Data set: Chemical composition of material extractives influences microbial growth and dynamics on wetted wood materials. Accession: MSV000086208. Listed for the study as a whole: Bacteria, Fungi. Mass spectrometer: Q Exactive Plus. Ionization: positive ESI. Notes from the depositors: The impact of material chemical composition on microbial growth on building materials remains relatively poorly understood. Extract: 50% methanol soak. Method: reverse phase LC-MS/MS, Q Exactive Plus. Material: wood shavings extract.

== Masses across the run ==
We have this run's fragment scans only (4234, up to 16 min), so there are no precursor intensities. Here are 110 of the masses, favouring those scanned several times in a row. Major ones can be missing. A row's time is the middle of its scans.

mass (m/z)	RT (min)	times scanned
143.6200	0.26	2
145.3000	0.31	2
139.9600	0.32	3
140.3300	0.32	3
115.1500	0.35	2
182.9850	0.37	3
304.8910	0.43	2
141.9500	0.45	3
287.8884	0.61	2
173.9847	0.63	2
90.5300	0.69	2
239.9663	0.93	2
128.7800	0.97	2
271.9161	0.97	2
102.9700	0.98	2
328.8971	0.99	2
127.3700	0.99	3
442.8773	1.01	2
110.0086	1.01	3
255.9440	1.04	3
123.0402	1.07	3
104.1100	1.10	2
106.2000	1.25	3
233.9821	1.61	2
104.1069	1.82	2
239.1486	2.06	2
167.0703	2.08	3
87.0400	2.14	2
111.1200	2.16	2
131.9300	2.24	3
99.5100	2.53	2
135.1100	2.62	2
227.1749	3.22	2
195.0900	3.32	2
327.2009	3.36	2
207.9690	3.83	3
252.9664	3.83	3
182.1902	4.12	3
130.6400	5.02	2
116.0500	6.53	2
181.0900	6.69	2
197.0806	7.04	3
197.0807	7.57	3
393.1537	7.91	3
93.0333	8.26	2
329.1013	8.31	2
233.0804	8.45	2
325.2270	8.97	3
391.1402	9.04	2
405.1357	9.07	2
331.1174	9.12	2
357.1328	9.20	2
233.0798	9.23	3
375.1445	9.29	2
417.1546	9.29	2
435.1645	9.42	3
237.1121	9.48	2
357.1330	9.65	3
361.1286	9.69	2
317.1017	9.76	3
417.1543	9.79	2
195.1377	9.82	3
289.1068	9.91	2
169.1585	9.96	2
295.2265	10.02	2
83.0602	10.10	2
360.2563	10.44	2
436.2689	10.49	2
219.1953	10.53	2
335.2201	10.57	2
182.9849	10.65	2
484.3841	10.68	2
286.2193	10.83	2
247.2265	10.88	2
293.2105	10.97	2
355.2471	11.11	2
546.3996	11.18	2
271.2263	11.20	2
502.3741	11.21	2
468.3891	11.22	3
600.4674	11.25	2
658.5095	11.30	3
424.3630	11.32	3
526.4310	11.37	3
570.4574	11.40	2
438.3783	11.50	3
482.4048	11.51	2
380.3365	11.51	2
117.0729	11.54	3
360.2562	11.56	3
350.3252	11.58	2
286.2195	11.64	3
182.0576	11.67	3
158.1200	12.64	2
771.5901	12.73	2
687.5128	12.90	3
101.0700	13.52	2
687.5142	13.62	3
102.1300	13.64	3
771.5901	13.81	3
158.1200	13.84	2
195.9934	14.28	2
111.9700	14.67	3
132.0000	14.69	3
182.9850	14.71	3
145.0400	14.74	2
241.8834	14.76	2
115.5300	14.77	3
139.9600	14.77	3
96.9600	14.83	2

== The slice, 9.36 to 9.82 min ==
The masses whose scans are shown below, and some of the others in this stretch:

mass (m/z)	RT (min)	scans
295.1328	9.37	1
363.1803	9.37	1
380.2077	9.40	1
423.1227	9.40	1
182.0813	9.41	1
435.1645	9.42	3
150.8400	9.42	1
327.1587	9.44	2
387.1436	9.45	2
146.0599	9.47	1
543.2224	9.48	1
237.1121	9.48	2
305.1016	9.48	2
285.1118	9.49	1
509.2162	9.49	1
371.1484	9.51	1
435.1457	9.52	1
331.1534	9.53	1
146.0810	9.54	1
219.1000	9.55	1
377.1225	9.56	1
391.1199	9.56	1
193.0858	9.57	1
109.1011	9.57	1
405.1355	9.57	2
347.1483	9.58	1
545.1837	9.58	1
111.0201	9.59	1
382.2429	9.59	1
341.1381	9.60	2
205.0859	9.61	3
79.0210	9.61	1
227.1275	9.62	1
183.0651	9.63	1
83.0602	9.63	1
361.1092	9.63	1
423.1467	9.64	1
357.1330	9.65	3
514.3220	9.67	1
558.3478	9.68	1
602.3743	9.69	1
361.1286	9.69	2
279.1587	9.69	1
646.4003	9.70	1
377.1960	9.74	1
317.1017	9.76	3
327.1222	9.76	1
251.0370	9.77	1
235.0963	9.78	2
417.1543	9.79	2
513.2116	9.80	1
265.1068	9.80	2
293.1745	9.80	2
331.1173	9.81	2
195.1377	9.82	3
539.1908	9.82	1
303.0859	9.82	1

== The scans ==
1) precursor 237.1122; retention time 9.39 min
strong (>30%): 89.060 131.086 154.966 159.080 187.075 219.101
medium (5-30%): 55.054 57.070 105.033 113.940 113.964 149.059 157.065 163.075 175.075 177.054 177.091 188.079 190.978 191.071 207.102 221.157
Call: Likely formula C13H16O4 ([M+H]+, ion C13H17O4+). Estimated probability 0.96. Class: Benzopyrans.
Annotated peaks:
219.101 C13H15O3+ (H2O lost)
207.102 C12H15O3+ (CH2O lost)
191.071 C11H11O3+ (C2H6O lost)
187.075 C12H11O2+
177.091 C11H13O2+ (C2H4O2 lost)
177.054 C10H9O3+ (C3H8O lost)
175.075 C11H11O2+ (C2H6O2 lost)
163.075 C10H11O2+ (C3H6O2 lost)
159.080 C11H11O+ (C2H6O3 lost)
157.065 C11H9O+
149.059 C9H9O2+ (C4H8O2 lost)
131.086 C10H11+ (C3H6O4 lost)
105.033 C7H5O+ (C6H12O3 lost)
89.060 C4H9O2+ (C9H8O2 lost)
57.070 C4H9+ (C9H8O4 lost)
55.054 C4H7+ (C9H10O4 lost)

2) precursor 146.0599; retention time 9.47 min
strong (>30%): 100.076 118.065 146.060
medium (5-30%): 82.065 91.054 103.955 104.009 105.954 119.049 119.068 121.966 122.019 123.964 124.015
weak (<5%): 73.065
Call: Ion formula C9H8NO+; adduct and structure open. Estimated probability 0.99.
Annotated peaks:
146.060 precursor
119.049 C8H7O+ (HCN lost)
118.065 C8H8N+ (CO lost)
91.054 C7H7+ (C2HNO lost)

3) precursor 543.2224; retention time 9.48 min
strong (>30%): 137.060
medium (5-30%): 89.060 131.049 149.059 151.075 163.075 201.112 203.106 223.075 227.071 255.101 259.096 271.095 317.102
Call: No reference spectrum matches. Formula candidates: C29H35O10+, score 0.24; C33H32N2NaO4+, score 0.17. Small ions: 89.060 C4H9O2+.

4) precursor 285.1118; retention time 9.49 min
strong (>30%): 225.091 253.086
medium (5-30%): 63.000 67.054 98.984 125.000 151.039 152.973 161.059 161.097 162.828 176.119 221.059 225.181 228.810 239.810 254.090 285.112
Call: Ion formula C17H17O4+; adduct and structure open. Estimated probability 1.00.
Annotated peaks:
285.112 precursor
253.086 C16H13O3+ (CH4O lost)
225.091 C15H13O2+ (C2H4O2 lost)
221.059 C15H9O2+
161.097 C11H13O+ (C6H4O3 lost)
161.059 C10H9O2+ (C7H8O2 lost)
151.039 C8H7O3+ (C9H10O lost)
67.054 C5H7+

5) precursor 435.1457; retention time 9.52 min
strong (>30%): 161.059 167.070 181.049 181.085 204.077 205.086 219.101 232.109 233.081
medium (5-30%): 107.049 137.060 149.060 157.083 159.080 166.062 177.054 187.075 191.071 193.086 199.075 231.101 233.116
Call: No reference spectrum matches. Formula candidates: C25H23O7+, score 0.16.

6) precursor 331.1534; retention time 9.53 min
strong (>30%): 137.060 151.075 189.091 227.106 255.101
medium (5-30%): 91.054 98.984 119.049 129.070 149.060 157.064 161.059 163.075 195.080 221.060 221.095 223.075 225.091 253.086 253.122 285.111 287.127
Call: Likely formula C19H22O5 ([M+H]+, ion C19H23O5+). Estimated probability 0.95.
Annotated peaks:
287.127 C17H19O4+ (C2H4O lost)
285.111 C17H17O4+ (C2H6O lost)
255.101 C16H15O3+ (C3H8O2 lost)
253.122 C17H17O2+ (C2H6O3 lost)
253.086 C16H13O3+
227.106 C15H15O2+ (C4H8O3 lost)
225.091 C15H13O2+ (C4H10O3 lost)
221.095 C16H13O+
195.080 C14H11O+ (C5H12O4 lost)
189.091 C12H13O2+ (C7H10O3 lost)
163.075 C10H11O2+ (C9H12O3 lost)
161.059 C10H9O2+ (C9H14O3 lost)
157.064 C11H9O+ (C8H14O4 lost)
151.075 C9H11O2+ (C10H12O3 lost)
149.060 C9H9O2+ (C10H14O3 lost)
137.060 C8H9O2+ (C11H14O3 lost)
129.070 C10H9+
119.049 C8H7O+
91.054 C7H7+

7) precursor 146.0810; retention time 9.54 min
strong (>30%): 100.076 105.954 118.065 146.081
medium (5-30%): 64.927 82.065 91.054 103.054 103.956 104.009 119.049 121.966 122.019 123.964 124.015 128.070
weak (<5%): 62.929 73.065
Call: Likely formula C6H11NO3 ([M+H]+, ion C6H12NO3+).

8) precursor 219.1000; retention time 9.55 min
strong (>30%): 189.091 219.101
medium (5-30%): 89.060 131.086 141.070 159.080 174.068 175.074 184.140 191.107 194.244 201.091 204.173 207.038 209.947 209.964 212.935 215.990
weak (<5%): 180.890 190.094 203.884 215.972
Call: Appears at about the same time as scan 1, and the two masses fit one molecule, C13H16O4, as [M+H]+ there and [M+H-H2O]+ here. The ion is then C13H15O3+.
Annotated peaks:
219.101 precursor
201.091 C13H13O2+ (H2O lost)
191.107 C12H15O2+ (CO lost)
189.091 C12H13O2+ (CH2O lost)
175.074 C11H11O2+ (C2H4O lost)
159.080 C11H11O+ (C2H4O2 lost)
141.070 C11H9+ (C2H6O3 lost)
131.086 C10H11+ (C3H4O3 lost)
Candidates for C13H16O4 [M+H-H2O]+, with the chance of each:
18% CC(=O)c1ccc2c(c1)C(O)C(C(C)(C)O)O2
82% not listed

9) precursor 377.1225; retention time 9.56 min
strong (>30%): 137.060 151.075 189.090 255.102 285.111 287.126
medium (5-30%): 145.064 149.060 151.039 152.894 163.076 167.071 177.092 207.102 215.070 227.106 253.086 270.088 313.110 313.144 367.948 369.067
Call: Tentative composition C19H21O8+. Estimated probability 0.51.
Annotated peaks:
287.126 C17H19O4+ (C2H2O4 lost)
285.111 C17H17O4+ (C2H4O4 lost)
255.102 C16H15O3+ (C3H6O5 lost)
253.086 C16H13O3+ (C3H8O5 lost)
227.106 C15H15O2+ (C4H6O6 lost)
215.070 C13H11O3+ (C6H10O5 lost)
207.102 C12H15O3+ (C7H6O5 lost)
189.090 C12H13O2+ (C7H8O6 lost)
177.092 C11H13O2+
167.071 C9H11O3+
163.076 C10H11O2+
151.075 C9H11O2+
151.039 C8H7O3+
149.060 C9H9O2+
145.064 C10H9O+
137.060 C8H9O2+

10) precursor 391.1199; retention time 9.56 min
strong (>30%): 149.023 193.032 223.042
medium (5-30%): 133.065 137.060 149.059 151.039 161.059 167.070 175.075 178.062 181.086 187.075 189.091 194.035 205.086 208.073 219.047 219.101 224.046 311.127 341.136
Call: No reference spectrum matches. Formula candidates: C20H23O6S+, score 0.37.

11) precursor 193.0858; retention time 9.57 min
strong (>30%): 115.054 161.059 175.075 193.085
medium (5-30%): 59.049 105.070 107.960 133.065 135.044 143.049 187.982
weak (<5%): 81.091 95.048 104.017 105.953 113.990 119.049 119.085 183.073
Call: Ion formula C11H13O3+; adduct and structure open. Estimated probability 1.00. Class: Cinnamic acids and derivatives.
Annotated peaks:
193.085 precursor
175.075 C11H11O2+ (H2O lost)
161.059 C10H9O2+ (CH4O lost)
143.049 C10H7O+
135.044 C8H7O2+ (C3H6O lost)
133.065 C9H9O+ (C2H4O2 lost)
119.085 C9H11+ (C2H2O3 lost)
119.049 C8H7O+ (C3H6O2 lost)
115.054 C9H7+ (C2H6O3 lost)
105.070 C8H9+ (C3H4O3 lost)
95.048 C6H7O+ (C5H6O2 lost)
59.049 C3H7O+ (C8H6O2 lost)

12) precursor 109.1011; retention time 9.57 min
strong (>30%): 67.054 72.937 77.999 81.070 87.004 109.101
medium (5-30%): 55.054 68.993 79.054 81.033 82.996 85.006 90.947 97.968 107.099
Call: Tentative composition C8H13+.

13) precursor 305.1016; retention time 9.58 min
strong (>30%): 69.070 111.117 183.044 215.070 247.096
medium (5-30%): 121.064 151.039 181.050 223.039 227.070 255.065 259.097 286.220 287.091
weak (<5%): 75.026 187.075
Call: Likely formula C16H16O6 ([M+H]+, ion C16H17O6+). Estimated probability 0.88.
Annotated peaks:
287.091 C16H15O5+ (H2O lost)
259.097 C15H15O4+ (CH2O2 lost)
255.065 C15H11O4+
247.096 C14H15O4+ (C2H2O2 lost)
227.070 C14H11O3+ (C2H6O3 lost)
215.070 C13H11O3+ (C3H6O3 lost)
187.075 C12H11O2+ (C4H6O4 lost)
183.044 C12H7O2+ (C4H10O4 lost)
181.050 C9H9O4+ (C7H8O2 lost)
151.039 C8H7O3+ (C8H10O3 lost)
121.064 C8H9O+ (C8H8O5 lost)
69.070 C5H9+

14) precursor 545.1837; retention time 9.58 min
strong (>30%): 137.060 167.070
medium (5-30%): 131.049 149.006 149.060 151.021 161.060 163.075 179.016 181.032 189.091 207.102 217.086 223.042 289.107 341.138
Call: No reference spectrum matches. Formula candidates: C28H33O9S+, score 0.24.

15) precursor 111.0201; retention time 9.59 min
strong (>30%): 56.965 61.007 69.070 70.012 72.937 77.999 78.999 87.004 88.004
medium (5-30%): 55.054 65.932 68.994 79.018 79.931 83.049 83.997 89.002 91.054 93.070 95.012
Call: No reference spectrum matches. No confident formula.

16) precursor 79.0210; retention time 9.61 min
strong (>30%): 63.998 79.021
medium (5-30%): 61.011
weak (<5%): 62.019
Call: [M+H]+ of C2H6OS; probably Dimethyl sulfoxide, C[S+](C)[O-] or a near isomer. Estimated probability 0.87.
Annotated peaks:
79.021 precursor
61.011 C2H5S+ (H2O lost)
Candidates for C2H6OS [M+H]+, with the chance of each:
45% Dimethyl sulfoxide, C[S+](C)[O-]
55% not listed

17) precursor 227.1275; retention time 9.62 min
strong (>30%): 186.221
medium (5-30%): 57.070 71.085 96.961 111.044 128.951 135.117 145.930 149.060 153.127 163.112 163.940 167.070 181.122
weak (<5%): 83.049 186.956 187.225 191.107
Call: Ion formula C12H19O4+; adduct and structure open. This scan alone may not settle the call. Much of the strong signal is not assigned to this ion.

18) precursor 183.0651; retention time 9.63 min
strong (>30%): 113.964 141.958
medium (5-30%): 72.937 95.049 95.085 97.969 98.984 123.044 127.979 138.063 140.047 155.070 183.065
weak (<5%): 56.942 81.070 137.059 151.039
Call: Likely formula C9H10O4 ([M+H]+, ion C9H11O4+). Much of the strong signal is not assigned to this ion.

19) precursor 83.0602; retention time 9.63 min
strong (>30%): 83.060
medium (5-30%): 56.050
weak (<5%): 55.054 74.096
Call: Likely formula C4H6N2 ([M+H]+, ion C4H7N2+). Estimated probability 0.97.
Annotated peaks:
83.060 precursor
56.050 C3H6N+ (HCN lost)
Candidates for C4H6N2 [M+H]+, with the chance of each:
38% Fomepizole, Cc1cn[nH]c1
7% 4-methylimidazole, Cc1cnc[nH]1
55% not listed

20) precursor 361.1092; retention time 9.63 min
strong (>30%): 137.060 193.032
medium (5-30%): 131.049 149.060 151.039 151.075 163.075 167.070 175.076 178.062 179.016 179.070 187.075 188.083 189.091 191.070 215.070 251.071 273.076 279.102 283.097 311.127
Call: Reads as calcium adduct ion (CaC15H26O5Cl+). Estimated probability 0.52.

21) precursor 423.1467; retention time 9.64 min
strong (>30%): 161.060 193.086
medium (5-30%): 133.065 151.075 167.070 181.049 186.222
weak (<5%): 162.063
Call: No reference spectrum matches. Formula candidates: C15H28NaO12+, score 0.17.

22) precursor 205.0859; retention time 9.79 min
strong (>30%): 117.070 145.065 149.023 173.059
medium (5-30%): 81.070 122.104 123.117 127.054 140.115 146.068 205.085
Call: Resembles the [M+H-H2O]+ spectrum of Sinapyl alcohol (COc1cc(C=CCO)cc(OC)c1O, m/z 193.0859); the precursor differs by +C. 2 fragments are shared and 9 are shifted. Ion formula C12H13O3+. The formula is firmer than the structure.
Annotated peaks:
205.085 precursor
173.059 C11H9O2+ (CH4O lost)
145.065 C10H9O+ (C2H4O2 lost)
127.054 C10H7+ (C2H6O3 lost)
117.070 C9H9+ (C3H4O3 lost)
81.070 C6H9+ (C6H4O3 lost)

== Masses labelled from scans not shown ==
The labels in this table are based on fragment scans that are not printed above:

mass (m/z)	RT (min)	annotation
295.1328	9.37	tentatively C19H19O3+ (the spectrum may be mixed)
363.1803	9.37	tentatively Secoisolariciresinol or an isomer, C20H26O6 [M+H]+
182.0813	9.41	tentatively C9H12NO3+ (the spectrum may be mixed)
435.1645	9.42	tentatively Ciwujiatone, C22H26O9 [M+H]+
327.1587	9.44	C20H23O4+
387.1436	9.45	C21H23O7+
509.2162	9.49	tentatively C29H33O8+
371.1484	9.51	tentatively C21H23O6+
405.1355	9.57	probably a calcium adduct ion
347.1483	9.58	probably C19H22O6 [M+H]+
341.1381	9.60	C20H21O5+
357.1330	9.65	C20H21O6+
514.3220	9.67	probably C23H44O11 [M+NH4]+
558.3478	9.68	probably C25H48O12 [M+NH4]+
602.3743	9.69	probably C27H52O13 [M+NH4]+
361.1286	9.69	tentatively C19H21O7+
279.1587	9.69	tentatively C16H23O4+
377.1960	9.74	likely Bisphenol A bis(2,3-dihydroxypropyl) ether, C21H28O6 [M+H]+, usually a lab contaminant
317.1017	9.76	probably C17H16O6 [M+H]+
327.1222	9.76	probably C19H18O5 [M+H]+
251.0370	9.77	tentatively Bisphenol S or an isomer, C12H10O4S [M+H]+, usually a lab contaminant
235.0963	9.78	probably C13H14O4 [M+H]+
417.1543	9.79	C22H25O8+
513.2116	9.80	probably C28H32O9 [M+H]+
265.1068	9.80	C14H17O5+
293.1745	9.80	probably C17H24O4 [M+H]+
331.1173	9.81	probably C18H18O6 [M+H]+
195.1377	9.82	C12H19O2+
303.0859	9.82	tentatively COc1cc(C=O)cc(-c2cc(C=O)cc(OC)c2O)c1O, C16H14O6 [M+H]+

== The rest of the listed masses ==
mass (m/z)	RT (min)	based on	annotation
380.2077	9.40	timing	probably [M+NH4]+ of the molecule that gives 363.1803 (tentatively Secoisolariciresinol or an isomer)
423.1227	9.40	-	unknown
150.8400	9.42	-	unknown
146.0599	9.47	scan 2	C9H8NO+
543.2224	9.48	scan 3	unknown
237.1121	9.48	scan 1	probably C13H16O4 [M+H]+
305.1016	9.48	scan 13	probably C16H16O6 [M+H]+
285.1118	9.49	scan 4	C17H17O4+
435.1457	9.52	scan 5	unknown
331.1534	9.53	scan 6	probably C19H22O5 [M+H]+
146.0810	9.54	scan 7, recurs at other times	probably C6H11NO3 [M+H]+ (perhaps background, or a peak's tail)
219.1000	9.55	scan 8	tentatively C13H15O3+
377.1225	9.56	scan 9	tentatively C19H21O8+
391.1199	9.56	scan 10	unknown
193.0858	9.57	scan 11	C11H13O3+
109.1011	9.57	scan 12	tentatively C8H13+
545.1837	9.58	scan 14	unknown
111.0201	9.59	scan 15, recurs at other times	unknown (perhaps background, or a peak's tail)
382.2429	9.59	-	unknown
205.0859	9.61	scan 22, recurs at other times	C12H13O3+ (perhaps background, or a peak's tail)
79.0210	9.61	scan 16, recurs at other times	likely Dimethyl sulfoxide or an isomer, C2H6OS [M+H]+, usually a lab contaminant (perhaps background, or a peak's tail)
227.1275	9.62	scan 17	probably C12H19O4+ (the spectrum may be mixed)
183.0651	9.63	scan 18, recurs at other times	probably C9H10O4 [M+H]+ (the spectrum may be mixed) (perhaps background, or a peak's tail)
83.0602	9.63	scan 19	probably C4H6N2 [M+H]+
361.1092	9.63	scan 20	probably a calcium adduct ion
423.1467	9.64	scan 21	unknown
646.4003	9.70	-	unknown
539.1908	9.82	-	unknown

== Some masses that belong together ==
- At 9.37 min, 2 masses probably come from one molecule, tentatively Secoisolariciresinol or an isomer (C20H26O6): 363.1803 [M+H]+ and 380.2077 [M+NH4]+.